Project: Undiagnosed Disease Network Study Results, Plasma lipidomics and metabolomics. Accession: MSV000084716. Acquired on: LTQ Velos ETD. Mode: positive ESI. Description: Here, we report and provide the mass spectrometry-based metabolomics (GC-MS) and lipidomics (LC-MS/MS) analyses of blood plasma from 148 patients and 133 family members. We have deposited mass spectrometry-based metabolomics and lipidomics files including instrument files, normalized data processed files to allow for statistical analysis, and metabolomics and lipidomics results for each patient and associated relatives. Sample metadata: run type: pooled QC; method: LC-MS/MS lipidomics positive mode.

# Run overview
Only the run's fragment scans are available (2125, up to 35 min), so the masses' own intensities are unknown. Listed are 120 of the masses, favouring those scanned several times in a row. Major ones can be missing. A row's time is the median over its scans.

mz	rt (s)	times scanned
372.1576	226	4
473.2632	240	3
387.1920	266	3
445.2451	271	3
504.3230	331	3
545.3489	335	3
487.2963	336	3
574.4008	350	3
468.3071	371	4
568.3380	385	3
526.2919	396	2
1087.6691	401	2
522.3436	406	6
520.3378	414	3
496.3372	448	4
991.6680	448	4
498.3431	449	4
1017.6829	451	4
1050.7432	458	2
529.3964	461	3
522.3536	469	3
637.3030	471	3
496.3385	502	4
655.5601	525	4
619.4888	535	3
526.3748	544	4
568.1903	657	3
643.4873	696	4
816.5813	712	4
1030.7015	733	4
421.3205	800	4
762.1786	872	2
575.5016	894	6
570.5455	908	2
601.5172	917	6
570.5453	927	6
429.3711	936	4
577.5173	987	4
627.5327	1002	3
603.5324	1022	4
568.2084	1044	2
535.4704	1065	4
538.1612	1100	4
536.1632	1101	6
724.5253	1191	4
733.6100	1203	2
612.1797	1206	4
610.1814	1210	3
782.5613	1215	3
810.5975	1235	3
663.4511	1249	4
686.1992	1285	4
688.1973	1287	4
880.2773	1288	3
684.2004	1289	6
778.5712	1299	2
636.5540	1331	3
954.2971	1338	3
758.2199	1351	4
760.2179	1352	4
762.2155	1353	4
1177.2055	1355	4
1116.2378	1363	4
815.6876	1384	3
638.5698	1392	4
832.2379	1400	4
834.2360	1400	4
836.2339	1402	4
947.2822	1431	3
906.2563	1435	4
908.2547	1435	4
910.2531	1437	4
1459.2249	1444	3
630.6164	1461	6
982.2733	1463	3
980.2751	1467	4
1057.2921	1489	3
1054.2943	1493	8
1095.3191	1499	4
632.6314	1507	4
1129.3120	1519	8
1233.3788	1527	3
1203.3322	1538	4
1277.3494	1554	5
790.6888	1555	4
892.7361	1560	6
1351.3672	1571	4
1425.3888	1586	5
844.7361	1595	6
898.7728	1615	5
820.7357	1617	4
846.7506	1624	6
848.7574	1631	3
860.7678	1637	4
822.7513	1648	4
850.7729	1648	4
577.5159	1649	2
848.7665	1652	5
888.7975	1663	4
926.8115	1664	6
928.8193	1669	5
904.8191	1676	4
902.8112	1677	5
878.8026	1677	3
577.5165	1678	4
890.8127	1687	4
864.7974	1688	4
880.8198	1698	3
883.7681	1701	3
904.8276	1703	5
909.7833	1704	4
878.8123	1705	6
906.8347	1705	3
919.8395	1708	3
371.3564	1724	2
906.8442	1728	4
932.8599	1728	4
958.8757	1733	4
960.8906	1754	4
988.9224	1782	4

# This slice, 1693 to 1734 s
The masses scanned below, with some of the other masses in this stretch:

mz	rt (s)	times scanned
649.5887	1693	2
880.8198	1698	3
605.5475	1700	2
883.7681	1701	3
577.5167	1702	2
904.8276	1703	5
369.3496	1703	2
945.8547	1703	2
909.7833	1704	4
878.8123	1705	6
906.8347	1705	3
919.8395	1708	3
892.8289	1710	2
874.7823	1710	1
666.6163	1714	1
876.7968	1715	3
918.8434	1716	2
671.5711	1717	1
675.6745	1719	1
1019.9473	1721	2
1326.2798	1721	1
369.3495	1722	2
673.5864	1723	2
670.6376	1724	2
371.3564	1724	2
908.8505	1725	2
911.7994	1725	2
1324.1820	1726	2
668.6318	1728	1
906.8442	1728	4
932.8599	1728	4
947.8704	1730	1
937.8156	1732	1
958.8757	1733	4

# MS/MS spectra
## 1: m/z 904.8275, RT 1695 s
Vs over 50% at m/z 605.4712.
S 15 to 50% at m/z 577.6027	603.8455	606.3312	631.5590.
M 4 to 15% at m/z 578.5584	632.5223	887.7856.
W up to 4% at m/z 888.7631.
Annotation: Best ion formula, uncertain: C57H110NO6+. Some main peaks are unassigned, so the spectrum may be mixed.

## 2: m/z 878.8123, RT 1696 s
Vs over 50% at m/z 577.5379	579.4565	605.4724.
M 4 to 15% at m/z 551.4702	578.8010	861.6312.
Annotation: Best ion formula, uncertain: C55H108NO6+. Some main peaks are unassigned, so the spectrum may be mixed.

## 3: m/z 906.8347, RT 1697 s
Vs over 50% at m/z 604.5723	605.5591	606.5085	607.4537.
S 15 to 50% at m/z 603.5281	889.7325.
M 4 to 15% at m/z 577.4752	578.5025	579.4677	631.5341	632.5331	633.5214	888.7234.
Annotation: Best ion formula, uncertain: C57H110NO6+. What was isolated is the M+2 isotope of that ion.

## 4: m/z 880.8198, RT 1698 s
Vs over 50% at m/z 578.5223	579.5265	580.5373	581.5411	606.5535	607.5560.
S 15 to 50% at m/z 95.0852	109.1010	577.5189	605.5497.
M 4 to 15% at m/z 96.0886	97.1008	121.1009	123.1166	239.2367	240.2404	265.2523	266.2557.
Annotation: The ion is C55H108NO6+. What was isolated is the M+2 isotope of that ion.

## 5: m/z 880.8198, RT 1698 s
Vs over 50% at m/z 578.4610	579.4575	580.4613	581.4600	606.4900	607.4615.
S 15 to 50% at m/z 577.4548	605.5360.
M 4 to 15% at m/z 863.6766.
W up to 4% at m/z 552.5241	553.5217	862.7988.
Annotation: Best ion formula, uncertain: C55H108NO6+. What was isolated is the M+2 isotope of that ion.

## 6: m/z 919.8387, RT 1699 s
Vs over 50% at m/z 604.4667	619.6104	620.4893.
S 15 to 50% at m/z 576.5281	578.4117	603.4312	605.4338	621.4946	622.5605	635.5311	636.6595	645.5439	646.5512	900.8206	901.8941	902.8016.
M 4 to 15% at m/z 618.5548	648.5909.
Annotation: Best ion formula, uncertain: C57H111N2O6+. Another ion of the same compound would help confirm this.

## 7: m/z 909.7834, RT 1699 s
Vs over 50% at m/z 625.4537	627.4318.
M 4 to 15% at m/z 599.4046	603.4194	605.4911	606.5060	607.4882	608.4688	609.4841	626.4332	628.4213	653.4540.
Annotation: The ion is C57H106NaO6+. A better scan would help confirm this.

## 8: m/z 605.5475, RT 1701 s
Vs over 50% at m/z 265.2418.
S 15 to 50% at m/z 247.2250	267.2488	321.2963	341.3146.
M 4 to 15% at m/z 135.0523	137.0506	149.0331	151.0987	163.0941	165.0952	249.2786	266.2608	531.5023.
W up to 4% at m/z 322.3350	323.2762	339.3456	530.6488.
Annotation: Best ion formula, uncertain: C39H73O4+.

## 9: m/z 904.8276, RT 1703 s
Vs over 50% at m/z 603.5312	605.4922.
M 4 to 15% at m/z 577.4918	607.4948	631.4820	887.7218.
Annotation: Best ion formula, uncertain: C57H110NO6+. Some main peaks are unassigned, so the spectrum may be mixed.

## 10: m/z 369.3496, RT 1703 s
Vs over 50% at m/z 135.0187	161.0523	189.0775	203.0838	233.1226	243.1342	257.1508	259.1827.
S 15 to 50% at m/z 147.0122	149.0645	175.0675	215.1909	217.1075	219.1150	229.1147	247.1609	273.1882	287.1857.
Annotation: The ion is C27H45+. A better scan would help confirm this. Some main peaks are unassigned, so the spectrum may be mixed.

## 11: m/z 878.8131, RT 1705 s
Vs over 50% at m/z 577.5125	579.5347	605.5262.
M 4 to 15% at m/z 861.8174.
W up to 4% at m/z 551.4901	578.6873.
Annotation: The ion is C55H108NO6+. Some main peaks are unassigned, so the spectrum may be mixed.

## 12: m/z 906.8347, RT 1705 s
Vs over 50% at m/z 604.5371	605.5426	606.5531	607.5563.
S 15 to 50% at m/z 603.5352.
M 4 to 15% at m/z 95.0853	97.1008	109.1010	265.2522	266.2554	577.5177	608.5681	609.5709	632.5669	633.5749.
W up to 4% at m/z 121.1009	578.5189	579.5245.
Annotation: Best ion formula, uncertain: C57H110NO6+. What was isolated is the M+2 isotope of that ion.

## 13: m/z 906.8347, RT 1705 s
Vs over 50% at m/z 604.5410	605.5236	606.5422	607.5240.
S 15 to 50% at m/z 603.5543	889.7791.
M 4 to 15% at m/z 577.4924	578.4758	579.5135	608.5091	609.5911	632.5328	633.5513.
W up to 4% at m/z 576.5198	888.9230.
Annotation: Best ion formula, uncertain: C57H110NO6+. What was isolated is the M+2 isotope of that ion.

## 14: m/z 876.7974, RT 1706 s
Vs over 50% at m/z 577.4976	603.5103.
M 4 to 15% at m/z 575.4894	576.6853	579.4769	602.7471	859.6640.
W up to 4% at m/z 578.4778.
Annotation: Best ion formula, uncertain: C55H106NO6+. Some main peaks are unassigned, so the spectrum may be mixed.

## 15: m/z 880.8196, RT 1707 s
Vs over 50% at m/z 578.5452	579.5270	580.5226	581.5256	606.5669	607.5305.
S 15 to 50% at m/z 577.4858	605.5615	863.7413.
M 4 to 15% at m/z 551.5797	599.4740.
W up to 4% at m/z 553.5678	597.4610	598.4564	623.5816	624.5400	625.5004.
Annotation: Best ion formula, uncertain: C55H108NO6+. What was isolated is the M+2 isotope of that ion.

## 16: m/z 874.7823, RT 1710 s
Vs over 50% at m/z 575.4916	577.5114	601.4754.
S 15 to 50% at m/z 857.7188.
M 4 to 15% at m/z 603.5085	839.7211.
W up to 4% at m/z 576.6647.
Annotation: Best ion formula, uncertain: C55H104NO6+. Some main peaks are unassigned, so the spectrum may be mixed.

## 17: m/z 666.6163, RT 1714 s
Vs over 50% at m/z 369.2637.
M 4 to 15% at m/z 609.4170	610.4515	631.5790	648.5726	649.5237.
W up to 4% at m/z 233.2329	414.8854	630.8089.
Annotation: Best ion formula, uncertain: C45H80NO2+. A better scan would help confirm this.

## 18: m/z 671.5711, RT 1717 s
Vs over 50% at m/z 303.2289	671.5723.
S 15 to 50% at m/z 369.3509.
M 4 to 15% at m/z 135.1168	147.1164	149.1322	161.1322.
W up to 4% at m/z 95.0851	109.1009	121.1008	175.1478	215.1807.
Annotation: A weak lead: CE 18:2, C45H76O2, [M+Na]+. Estimated probability 0.57.
Assigned peaks: 135.1168: C10H15+; 147.1164: C11H15+; 149.1322: C11H17+; 161.1322: C12H17+; 303.2289: C18H32NaO2+; 369.3509: C27H45+; 671.5723: C45H76NaO2+ precursor

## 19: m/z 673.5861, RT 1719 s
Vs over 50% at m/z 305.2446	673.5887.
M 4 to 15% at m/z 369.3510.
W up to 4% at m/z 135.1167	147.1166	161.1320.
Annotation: Likely formula C45H78O2 ([M+Na]+, ion C45H78NaO2+). Estimated probability 0.81. Likely class: Steroids and steroid derivatives.
Assigned peaks: 305.2446: C18H34NaO2+; 369.3510: C27H45+; 673.5887: C45H78NaO2+ precursor

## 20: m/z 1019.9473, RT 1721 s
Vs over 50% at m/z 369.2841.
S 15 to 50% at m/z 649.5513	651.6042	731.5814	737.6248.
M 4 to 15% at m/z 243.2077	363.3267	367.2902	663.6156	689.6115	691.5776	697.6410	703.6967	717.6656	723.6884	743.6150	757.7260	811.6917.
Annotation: Best ion formula, uncertain: C72H123O2+. A better scan would help confirm this. Some main peaks are unassigned, so the spectrum may be mixed.

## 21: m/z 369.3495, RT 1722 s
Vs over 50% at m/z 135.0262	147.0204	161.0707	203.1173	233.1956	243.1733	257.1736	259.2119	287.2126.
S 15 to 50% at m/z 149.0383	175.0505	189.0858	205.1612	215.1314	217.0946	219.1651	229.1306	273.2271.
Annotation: Best ion formula, uncertain: C27H45+. A better scan would help confirm this. Some main peaks are unassigned, so the spectrum may be mixed.

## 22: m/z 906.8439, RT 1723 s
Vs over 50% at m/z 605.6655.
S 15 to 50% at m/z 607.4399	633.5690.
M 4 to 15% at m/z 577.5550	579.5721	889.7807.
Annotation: Best ion formula, uncertain: C57H112NO6+.

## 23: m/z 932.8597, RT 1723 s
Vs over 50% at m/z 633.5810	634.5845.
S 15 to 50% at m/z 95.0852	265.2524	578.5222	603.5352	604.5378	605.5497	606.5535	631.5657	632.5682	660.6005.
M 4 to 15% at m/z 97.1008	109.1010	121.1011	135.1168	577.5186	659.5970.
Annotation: Lipid: TG 56:2 (C59H110O6, [M+NH4]+).
Assigned peaks: 95.0852: C7H11+; 97.1008: C7H13+; 109.1010: C8H13+; 121.1011: C9H13+; 135.1168: C10H15+; 265.2524: C18H33O+; 577.5186: C37H69O4+; 603.5352: C39H71O4+; 605.5497: C39H73O4+; 631.5657: C41H75O4+; 633.5810: C41H77O4+; 659.5970: C43H79O4+; 660.6005: C43H80O4+•

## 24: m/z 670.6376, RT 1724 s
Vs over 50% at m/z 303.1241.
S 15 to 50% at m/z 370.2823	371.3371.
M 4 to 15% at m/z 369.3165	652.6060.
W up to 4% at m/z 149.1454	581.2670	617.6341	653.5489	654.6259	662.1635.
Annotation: Best ion formula, uncertain: C45H82NO2+. What was isolated is the M+2 isotope of that ion.

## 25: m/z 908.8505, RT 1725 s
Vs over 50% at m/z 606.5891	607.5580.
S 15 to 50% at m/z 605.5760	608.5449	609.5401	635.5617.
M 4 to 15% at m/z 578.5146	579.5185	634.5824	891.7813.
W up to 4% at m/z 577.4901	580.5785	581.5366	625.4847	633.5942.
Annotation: Best ion formula, uncertain: C57H112NO6+. What was isolated is the M+2 isotope of that ion.

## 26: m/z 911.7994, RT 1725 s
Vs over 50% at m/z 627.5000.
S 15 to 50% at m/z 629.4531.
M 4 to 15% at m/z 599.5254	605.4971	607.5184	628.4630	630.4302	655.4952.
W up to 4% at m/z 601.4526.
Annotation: The ion is C57H108NaO6+. A better scan would help confirm this.

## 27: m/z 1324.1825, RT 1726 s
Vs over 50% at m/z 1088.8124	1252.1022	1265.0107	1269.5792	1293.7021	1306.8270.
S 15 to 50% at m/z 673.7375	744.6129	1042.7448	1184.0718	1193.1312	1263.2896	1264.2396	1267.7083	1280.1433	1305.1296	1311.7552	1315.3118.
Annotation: The ion is C90H156NaO4+. Another ion of the same compound would help confirm this.

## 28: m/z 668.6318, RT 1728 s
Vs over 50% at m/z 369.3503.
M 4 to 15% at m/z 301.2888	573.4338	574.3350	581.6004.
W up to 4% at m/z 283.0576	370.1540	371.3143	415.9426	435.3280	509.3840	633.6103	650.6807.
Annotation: Appears at about the same time as scan 19, and together they fit one molecule, C45H78O2, as [M+Na]+ there and [M+NH4]+ here. [M+NH4]+ of CE 18:1, C45H78O2 (rule-based lipid annotation).
Assigned peaks: 301.2888: C22H37+; 369.3503: C27H45+; 581.6004: C42H77+ (C3H5NO2 lost)

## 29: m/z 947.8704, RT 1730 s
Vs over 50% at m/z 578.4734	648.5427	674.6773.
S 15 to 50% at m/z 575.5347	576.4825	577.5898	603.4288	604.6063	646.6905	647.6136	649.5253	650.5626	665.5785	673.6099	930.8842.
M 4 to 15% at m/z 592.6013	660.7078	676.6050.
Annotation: Best ion formula, uncertain: C59H115N2O6+. Another ion of the same compound would help confirm this. Estimated probability 0.82.
Assigned peaks: 575.5347: C33H71N2O5+; 576.4825: C35H64N2O4+•; 577.5898: C39H77O2+; 592.6013: C39H78NO2+; 648.5427: C39H72N2O5+•; 649.5253: C39H71NO6+•; 665.5785: C40H77N2O5+; 674.6773: C45H88NO2+

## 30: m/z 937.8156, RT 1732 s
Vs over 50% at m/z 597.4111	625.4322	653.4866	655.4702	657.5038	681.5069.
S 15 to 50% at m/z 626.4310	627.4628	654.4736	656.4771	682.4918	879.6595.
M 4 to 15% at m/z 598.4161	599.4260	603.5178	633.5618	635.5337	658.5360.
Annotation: Comes out with scan 23, and the two masses fit one molecule, C59H110O6, as [M+NH4]+ there and [M+Na]+ here. That would make the ion C59H110NaO6+.

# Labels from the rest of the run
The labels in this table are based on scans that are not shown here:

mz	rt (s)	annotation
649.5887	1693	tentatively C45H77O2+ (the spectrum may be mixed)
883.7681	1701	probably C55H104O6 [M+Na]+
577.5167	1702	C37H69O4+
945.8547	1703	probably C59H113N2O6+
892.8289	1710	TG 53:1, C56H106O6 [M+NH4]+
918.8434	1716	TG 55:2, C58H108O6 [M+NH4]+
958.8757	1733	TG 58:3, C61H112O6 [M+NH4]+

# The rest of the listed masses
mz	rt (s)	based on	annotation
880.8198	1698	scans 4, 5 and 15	perhaps an isotope peak of C55H108NO6+
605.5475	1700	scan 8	tentatively C39H73O4+
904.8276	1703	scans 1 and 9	tentatively C57H110NO6+ (the spectrum may be mixed)
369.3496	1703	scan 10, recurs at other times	probably C27H45+ (the spectrum may be mixed) (perhaps background, or a peak's tail)
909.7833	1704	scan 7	probably C57H106NaO6+
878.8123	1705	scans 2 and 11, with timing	probably [M+NH4]+ of the molecule that gives 883.7681 (C55H104O6)
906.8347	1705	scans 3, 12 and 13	perhaps an isotope peak of C57H110NO6+
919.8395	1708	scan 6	tentatively C57H111N2O6+
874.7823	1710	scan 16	tentatively C55H104NO6+ (the spectrum may be mixed)
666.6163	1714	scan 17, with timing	probably [M+NH4]+ of the molecule that gives 671.5711 (tentatively CE 18:2)
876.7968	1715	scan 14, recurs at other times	tentatively C55H106NO6+ (the spectrum may be mixed) (perhaps background, or a peak's tail)
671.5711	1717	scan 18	tentatively CE 18:2, C45H76O2 [M+Na]+
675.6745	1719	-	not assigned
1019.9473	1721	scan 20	tentatively C72H123O2+ (the spectrum may be mixed)
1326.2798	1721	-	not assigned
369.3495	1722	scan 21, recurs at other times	tentatively C27H45+ (the spectrum may be mixed) (perhaps background, or a peak's tail)
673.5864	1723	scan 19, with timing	probably [M+Na]+ of the molecule that gives 668.6318 (CE 18:1)
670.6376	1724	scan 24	perhaps an isotope peak of C45H82NO2+
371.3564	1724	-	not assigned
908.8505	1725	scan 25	perhaps an isotope peak of C57H112NO6+
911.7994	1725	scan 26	probably C57H108NaO6+
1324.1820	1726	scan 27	probably C90H156NaO4+
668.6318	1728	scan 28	CE 18:1, C45H78O2 [M+NH4]+
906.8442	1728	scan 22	tentatively C57H112NO6+
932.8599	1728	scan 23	TG 56:2, C59H110O6 [M+NH4]+
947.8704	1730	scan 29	tentatively C59H115N2O6+
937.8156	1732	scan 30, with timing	probably [M+Na]+ of the molecule that gives 932.8599 (TG 56:2)

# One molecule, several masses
- At 1701 s, 2 masses probably come from one molecule, C55H104O6: 883.7681 [M+Na]+ and 878.8123 [M+NH4]+.
- At 1717 s, 2 masses probably come from one molecule, tentatively CE 18:2 (C45H76O2): 671.5711 [M+Na]+ and 666.6163 [M+NH4]+.
- At 1728 s, 2 masses probably come from one molecule, CE 18:1 (C45H78O2): 668.6318 [M+NH4]+ and 673.5864 [M+Na]+.
- At 1728 s, 2 masses probably come from one molecule, TG 56:2 (C59H110O6): 932.8599 [M+NH4]+ and 937.8156 [M+Na]+.